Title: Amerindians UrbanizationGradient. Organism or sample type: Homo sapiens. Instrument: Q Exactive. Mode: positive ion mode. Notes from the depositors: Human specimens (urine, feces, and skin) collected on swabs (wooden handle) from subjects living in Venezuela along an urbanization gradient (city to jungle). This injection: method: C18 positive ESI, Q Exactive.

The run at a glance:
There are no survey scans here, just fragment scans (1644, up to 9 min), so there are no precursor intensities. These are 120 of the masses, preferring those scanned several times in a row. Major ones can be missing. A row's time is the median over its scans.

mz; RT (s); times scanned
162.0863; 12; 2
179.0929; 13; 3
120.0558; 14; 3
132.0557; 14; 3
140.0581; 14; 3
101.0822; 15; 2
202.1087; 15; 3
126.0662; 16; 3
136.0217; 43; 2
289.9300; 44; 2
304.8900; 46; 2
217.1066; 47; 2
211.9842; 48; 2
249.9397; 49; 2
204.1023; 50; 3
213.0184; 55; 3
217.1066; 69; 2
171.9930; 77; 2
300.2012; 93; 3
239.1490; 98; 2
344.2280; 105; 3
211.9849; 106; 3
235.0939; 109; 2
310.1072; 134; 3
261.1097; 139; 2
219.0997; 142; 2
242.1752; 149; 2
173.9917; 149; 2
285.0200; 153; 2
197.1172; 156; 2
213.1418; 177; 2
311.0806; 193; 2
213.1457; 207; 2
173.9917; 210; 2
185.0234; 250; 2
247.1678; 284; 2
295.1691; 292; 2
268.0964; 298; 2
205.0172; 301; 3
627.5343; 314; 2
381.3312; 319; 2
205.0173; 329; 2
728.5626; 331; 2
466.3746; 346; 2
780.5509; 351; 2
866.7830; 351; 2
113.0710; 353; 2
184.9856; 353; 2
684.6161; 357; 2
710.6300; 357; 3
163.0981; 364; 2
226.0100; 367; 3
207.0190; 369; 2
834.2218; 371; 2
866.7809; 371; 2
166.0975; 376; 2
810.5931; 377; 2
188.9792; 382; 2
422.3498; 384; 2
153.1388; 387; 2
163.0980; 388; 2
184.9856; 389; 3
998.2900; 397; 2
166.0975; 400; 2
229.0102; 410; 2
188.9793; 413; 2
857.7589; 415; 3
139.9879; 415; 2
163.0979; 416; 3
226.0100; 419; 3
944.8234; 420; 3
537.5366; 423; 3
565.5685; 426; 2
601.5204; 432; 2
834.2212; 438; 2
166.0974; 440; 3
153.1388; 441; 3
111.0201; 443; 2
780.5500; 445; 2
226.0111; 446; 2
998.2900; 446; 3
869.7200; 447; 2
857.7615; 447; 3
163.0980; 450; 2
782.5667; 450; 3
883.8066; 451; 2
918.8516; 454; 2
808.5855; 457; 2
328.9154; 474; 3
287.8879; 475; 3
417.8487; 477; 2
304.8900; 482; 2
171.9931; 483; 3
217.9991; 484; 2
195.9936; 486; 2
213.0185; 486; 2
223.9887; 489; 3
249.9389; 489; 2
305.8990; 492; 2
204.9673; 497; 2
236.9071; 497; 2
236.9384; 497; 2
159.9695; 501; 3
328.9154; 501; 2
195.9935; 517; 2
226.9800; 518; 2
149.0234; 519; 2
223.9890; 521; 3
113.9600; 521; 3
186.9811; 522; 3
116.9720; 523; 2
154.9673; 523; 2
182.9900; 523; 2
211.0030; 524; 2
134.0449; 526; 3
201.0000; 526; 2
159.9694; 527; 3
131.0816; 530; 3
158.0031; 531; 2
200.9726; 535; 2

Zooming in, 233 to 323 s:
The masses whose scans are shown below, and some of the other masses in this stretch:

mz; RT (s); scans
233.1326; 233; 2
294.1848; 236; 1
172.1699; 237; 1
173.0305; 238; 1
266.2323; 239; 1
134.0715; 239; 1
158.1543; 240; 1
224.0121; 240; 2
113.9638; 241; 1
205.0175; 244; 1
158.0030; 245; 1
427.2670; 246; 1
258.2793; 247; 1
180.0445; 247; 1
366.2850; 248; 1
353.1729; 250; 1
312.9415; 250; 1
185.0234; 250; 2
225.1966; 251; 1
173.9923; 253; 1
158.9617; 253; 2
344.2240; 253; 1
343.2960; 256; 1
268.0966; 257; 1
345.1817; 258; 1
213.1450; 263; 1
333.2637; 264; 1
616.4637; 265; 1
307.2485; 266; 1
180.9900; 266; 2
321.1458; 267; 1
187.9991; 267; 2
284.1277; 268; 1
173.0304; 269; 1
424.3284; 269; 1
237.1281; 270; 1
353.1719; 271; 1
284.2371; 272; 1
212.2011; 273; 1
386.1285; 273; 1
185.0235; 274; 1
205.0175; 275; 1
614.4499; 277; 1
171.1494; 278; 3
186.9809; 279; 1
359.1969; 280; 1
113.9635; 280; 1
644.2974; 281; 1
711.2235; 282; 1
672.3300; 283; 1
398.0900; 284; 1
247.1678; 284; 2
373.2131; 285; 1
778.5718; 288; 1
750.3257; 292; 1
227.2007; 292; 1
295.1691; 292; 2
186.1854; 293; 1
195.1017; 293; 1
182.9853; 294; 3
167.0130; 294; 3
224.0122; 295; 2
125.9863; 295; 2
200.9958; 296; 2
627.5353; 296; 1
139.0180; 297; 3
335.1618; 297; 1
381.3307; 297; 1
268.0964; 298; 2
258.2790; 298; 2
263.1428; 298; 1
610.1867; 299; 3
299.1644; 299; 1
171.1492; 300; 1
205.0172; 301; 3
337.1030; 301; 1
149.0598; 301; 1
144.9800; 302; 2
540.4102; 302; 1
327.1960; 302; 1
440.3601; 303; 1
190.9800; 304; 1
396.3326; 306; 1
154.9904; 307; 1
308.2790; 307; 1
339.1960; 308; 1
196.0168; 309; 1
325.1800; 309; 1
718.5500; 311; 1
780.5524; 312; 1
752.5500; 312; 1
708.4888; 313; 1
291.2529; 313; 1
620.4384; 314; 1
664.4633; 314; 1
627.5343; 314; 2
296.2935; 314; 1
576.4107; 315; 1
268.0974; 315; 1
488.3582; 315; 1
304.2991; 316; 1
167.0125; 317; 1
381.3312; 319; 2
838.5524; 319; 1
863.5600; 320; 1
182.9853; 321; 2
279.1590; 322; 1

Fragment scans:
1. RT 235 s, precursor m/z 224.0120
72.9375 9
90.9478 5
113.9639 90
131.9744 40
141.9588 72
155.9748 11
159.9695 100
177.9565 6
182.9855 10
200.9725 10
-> Reads as inorganic or metal-containing ion.

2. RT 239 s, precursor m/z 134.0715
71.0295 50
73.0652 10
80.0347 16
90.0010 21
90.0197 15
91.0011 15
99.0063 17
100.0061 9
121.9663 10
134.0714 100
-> Likely formula C7H7N3 ([M+H]+, ion C7H8N3+). Some main peaks are unassigned, so the spectrum may be mixed.

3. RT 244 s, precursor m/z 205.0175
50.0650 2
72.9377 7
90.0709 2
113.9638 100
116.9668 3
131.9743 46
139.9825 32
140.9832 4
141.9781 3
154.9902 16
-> Reads as iron adduct ion (FeC7H9N4+).

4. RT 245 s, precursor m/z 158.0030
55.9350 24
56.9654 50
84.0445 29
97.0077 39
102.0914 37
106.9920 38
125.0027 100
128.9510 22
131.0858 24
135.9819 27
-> No confident formula. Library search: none.

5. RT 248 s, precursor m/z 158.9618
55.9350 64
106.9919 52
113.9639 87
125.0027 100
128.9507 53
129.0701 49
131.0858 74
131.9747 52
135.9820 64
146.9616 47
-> Reads as salt cluster ion.

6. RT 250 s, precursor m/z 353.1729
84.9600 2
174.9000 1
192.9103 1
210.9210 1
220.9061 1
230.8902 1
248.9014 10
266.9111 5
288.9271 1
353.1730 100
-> Tentative composition C20H26NaO4+. This scan alone may not settle the call.

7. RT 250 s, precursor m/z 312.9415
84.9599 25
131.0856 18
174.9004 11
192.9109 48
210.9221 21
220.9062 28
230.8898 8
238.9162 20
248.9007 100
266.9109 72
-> Reads as inorganic or metal-containing ion.

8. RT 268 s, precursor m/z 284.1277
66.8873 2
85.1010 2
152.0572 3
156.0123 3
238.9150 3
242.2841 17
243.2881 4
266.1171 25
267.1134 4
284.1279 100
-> Tentative composition C17H18NO3+. This scan alone may not settle the call.

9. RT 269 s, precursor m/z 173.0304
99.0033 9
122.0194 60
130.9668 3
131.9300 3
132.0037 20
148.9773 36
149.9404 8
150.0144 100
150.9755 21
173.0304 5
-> Reads as inorganic or metal-containing ion. This scan alone may not settle the call.

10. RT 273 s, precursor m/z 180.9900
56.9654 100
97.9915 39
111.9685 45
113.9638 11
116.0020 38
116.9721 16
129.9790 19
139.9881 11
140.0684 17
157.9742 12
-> Reads as inorganic or metal-containing ion.

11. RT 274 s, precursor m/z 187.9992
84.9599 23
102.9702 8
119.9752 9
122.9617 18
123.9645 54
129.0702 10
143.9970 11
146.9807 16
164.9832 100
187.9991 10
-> Reads as inorganic or metal-containing ion.

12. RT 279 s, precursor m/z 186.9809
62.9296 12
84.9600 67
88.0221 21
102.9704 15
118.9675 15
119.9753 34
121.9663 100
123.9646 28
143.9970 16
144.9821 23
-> Reads as inorganic or metal-containing ion.

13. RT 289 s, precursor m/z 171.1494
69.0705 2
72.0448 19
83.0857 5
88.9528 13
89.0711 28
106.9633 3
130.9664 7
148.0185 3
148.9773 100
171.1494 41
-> Tentative composition C9H19N2O+. Some main peaks are unassigned, so the spectrum may be mixed.

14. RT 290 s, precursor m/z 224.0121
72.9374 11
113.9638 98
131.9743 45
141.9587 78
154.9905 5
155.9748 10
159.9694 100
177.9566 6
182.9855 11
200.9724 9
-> Reads as inorganic or metal-containing ion.

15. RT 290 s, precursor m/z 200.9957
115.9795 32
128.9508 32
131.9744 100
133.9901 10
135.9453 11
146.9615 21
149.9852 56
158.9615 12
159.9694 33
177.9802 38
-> Reads as inorganic or metal-containing ion.

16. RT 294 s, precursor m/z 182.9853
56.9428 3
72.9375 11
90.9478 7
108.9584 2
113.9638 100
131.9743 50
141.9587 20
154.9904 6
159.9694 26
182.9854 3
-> Reads as inorganic or metal-containing ion.

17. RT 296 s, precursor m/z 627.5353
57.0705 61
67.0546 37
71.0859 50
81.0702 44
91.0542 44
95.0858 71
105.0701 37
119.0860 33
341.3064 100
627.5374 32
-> Tentative composition C41H71O4+.
Assigned peaks: 57.0705: C4H9+ | 67.0546: C5H7+ | 71.0859: C5H11+ | 81.0702: C6H9+ | 91.0542: C7H7+ | 95.0858: C7H11+ | 105.0701: C8H9+ | 119.0860: C9H11+ | 341.3064: C21H41O3+ | 627.5374: C41H71O4+ precursor

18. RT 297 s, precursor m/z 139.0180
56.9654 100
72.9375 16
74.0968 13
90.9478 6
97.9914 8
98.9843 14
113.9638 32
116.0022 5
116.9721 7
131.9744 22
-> Reads as inorganic or metal-containing ion.

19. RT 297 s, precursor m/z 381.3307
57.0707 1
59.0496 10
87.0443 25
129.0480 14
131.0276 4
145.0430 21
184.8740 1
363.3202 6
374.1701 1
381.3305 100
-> Precursor loses H2O to 363.3202. By mass alone: 87.0443 C4H7O2+, 59.0496 C3H7O+, 57.0707 C4H9+. No confident formula. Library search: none.

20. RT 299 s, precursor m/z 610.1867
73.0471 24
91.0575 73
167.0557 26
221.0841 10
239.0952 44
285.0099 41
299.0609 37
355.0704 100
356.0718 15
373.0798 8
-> Reads as siloxane background ion.

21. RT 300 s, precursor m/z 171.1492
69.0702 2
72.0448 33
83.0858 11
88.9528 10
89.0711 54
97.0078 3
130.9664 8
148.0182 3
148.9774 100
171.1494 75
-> Tentative composition C9H19N2O+.

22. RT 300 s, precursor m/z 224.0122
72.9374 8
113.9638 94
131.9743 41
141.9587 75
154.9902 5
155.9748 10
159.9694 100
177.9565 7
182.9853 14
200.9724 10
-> Reads as inorganic or metal-containing ion.

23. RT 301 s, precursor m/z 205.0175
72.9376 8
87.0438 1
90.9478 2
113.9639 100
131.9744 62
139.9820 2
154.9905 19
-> Reads as inorganic or metal-containing ion.

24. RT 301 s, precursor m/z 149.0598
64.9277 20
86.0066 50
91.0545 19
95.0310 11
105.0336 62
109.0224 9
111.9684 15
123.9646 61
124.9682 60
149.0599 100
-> Tentative composition C9H9O2+.

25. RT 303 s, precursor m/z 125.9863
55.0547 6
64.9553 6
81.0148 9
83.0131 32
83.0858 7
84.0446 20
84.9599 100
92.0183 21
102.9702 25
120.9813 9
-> Reads as inorganic or metal-containing ion.

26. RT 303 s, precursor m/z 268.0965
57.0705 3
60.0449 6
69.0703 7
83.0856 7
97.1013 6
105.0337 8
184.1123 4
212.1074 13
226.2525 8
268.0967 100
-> Tentative composition C16H14NO3+. The call may need more than this one scan.

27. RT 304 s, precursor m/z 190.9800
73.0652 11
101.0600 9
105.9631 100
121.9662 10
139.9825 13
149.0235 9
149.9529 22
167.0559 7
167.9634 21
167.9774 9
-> Reads as inorganic or metal-containing ion.

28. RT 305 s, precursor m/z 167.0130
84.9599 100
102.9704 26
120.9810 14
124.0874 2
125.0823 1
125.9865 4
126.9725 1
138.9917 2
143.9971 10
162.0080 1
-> Reads as inorganic or metal-containing ion.

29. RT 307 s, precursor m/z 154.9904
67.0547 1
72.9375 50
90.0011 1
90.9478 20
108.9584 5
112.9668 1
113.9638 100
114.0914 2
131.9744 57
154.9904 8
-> Reads as inorganic or metal-containing ion.

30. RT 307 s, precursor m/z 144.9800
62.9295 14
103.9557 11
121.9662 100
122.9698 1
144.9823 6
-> Reads as inorganic or metal-containing ion. This scan alone may not settle the call.

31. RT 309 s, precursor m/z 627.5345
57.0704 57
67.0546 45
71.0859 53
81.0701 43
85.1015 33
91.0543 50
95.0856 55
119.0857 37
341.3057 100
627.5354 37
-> Tentative composition C41H71O4+.
Assigned peaks: 57.0704: C4H9+ | 67.0546: C5H7+ | 71.0859: C5H11+ | 81.0701: C6H9+ | 85.1015: C6H13+ | 91.0543: C7H7+ | 95.0856: C7H11+ | 119.0857: C9H11+ | 341.3057: C21H41O3+ | 627.5354: C41H71O4+ precursor

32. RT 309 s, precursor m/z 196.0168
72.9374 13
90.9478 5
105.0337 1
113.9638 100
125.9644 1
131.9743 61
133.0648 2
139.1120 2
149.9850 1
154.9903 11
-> Reads as inorganic or metal-containing ion.

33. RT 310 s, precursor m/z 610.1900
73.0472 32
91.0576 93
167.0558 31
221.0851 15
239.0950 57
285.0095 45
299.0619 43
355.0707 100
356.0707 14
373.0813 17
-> Reads as siloxane background ion.

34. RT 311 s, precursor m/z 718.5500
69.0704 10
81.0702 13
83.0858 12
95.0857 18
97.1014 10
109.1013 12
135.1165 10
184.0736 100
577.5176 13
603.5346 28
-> By mass alone: 135.1165 C10H15+, 109.1013 C8H13+, 97.1014 C7H13+, 95.0857 C7H11+, 83.0858 C6H11+, 81.0702 C6H9+, 69.0704 C5H9+. No confident formula. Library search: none.

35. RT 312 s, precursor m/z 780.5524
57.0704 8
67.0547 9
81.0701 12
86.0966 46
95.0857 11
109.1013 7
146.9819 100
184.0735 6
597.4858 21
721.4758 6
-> Likely formula C42H80NO8P ([M+Na]+, ion C42H80NNaO8P+). Class: Glycerophospholipids.
Assigned peaks: 57.0704: C4H9+ | 67.0547: C5H7+ | 81.0701: C6H9+ | 86.0966: C5H12N+ | 95.0857: C7H11+ | 109.1013: C8H13+ | 146.9819: C2H5NaO4P+ | 721.4758: C39H71NaO8P+

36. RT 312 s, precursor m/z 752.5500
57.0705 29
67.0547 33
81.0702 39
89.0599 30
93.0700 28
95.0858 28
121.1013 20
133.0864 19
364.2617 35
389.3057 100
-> By mass alone: 133.0864 C6H13O3+, 121.1013 C9H13+, 95.0858 C7H11+, 93.0700 C7H9+, 89.0599 C4H9O2+, 81.0702 C6H9+, 67.0547 C5H7+, 57.0705 C4H9+. Commonly read as 133.0864 (polyethylene glycol unit), 89.0599 (polyethylene glycol unit), though other structures fit. No confident formula. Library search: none.

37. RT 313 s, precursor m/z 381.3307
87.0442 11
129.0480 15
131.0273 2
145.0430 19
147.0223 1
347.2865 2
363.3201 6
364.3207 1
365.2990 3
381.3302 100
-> Precursor loses H2O to 363.3201. By mass alone: 87.0442 C4H7O2+. No confident formula. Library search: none.

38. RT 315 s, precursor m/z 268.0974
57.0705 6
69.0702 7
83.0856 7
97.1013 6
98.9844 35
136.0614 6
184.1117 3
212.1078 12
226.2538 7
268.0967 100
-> Tentative composition C16H14NO3+. The call may need more than this one scan.

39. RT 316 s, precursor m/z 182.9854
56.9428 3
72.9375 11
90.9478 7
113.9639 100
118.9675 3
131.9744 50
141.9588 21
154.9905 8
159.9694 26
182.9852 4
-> Reads as inorganic or metal-containing ion.

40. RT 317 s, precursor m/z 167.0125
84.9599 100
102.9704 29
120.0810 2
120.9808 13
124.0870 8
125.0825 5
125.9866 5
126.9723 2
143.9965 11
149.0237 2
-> Reads as inorganic or metal-containing ion.

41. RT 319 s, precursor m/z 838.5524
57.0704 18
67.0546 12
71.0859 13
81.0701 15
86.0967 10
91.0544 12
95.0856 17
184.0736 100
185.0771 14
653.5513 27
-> By mass alone: 95.0856 C7H11+, 91.0544 C7H7+, 86.0967 C5H12N+, 81.0701 C6H9+, 71.0859 C5H11+, 67.0546 C5H7+, 57.0704 C4H9+. No confident formula. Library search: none.

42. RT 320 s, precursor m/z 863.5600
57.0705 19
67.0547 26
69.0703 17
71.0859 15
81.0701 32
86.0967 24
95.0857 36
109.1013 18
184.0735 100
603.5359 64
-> By mass alone: 109.1013 C8H13+, 95.0857 C7H11+, 86.0967 C5H12N+, 81.0701 C6H9+, 71.0859 C5H11+, 69.0703 C5H9+, 67.0547 C5H7+, 57.0705 C4H9+. No confident formula. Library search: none.

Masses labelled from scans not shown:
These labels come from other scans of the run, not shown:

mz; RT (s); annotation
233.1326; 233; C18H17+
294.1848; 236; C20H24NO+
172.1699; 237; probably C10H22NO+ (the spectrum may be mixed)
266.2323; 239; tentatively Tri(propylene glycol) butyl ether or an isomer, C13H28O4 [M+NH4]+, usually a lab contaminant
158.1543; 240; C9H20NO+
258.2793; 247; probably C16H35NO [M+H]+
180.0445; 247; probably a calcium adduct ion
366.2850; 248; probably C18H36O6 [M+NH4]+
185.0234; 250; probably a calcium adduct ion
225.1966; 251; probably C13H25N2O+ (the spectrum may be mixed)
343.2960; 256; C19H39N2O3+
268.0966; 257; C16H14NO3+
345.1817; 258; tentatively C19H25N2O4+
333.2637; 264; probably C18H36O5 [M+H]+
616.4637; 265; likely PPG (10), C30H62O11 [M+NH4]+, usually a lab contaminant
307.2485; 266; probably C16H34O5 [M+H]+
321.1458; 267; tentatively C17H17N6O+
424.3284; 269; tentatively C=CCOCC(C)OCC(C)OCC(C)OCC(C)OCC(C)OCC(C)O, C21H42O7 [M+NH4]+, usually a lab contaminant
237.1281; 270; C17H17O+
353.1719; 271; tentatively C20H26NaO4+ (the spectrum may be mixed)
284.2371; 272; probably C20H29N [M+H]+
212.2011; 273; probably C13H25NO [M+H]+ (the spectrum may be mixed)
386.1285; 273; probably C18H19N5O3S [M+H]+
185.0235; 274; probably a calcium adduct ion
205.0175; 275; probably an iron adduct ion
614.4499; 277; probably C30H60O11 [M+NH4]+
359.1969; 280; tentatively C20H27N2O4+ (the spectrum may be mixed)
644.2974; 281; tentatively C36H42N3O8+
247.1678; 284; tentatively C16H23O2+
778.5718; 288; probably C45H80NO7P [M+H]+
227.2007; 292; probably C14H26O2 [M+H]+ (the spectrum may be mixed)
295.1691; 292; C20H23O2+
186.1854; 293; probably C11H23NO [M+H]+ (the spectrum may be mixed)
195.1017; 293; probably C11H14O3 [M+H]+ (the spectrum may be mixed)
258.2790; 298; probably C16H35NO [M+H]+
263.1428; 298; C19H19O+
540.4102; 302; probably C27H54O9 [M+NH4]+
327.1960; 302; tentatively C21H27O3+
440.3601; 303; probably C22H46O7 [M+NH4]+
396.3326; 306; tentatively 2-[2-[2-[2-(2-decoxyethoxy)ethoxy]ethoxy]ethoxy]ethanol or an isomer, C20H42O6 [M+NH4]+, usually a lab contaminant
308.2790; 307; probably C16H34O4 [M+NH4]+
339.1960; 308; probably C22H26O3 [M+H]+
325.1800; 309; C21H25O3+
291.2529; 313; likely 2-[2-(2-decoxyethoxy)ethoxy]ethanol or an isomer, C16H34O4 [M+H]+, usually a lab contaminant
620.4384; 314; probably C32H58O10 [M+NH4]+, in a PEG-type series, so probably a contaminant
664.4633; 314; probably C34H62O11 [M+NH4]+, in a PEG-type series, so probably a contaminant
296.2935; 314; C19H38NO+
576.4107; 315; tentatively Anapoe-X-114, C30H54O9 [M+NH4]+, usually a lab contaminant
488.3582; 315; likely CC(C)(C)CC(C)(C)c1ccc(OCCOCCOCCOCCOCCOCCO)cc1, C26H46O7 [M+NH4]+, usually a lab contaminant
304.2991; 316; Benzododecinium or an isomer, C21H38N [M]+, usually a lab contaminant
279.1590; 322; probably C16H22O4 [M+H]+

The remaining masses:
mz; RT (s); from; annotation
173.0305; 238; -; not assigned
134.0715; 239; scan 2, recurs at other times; probably C7H7N3 [M+H]+ (the spectrum may be mixed) (perhaps background, or a peak's tail)
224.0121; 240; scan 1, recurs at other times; probably an inorganic or metal-containing ion (perhaps background, or a peak's tail)
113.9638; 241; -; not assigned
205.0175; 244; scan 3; probably an iron adduct ion
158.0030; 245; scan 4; not assigned
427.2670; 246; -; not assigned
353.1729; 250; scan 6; tentatively C20H26NaO4+
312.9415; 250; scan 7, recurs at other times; probably an inorganic or metal-containing ion (perhaps background, or a peak's tail)
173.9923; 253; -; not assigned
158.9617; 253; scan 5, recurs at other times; probably a salt cluster ion (perhaps background, or a peak's tail)
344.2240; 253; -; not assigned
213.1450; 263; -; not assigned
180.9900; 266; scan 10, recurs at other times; probably an inorganic or metal-containing ion (perhaps background, or a peak's tail)
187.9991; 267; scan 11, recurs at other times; probably an inorganic or metal-containing ion (perhaps background, or a peak's tail)
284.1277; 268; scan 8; tentatively C17H18NO3+
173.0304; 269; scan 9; probably an inorganic or metal-containing ion
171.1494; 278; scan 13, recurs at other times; tentatively C9H19N2O+ (the spectrum may be mixed) (perhaps background, or a peak's tail)
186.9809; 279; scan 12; probably an inorganic or metal-containing ion
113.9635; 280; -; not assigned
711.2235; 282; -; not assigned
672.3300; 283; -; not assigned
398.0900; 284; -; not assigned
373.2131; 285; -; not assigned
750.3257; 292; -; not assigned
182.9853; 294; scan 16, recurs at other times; probably an inorganic or metal-containing ion (perhaps background, or a peak's tail)
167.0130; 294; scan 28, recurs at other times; probably an inorganic or metal-containing ion (perhaps background, or a peak's tail)
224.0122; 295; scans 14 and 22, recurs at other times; probably an inorganic or metal-containing ion (perhaps background, or a peak's tail)
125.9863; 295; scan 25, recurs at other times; probably an inorganic or metal-containing ion (perhaps background, or a peak's tail)
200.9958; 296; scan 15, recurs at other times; probably an inorganic or metal-containing ion (perhaps background, or a peak's tail)
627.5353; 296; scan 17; tentatively C41H71O4+
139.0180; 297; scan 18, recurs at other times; probably an inorganic or metal-containing ion (perhaps background, or a peak's tail)
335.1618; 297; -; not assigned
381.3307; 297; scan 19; not assigned
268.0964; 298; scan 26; tentatively C16H14NO3+
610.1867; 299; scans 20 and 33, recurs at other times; probably a siloxane background ion (perhaps background, or a peak's tail)
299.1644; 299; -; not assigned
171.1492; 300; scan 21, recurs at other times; tentatively C9H19N2O+ (perhaps background, or a peak's tail)
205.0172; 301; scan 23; probably an inorganic or metal-containing ion
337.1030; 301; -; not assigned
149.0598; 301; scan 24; tentatively C9H9O2+
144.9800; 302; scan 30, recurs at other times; probably an inorganic or metal-containing ion (perhaps background, or a peak's tail)
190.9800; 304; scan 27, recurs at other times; probably an inorganic or metal-containing ion (perhaps background, or a peak's tail)
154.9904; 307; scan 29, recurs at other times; probably an inorganic or metal-containing ion (perhaps background, or a peak's tail)
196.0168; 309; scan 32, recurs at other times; probably an inorganic or metal-containing ion (perhaps background, or a peak's tail)
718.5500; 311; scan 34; not assigned
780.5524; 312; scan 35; probably C42H80NO8P [M+Na]+
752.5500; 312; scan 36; not assigned
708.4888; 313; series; likely a PEG-type polymer or detergent, one of a series 44.026 Da apart in neutral mass
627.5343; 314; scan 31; tentatively C41H71O4+
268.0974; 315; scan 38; tentatively C16H14NO3+
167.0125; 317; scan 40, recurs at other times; probably an inorganic or metal-containing ion (perhaps background, or a peak's tail)
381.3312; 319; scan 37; not assigned
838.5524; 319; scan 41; not assigned
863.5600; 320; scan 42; not assigned
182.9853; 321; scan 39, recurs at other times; probably an inorganic or metal-containing ion (perhaps background, or a peak's tail)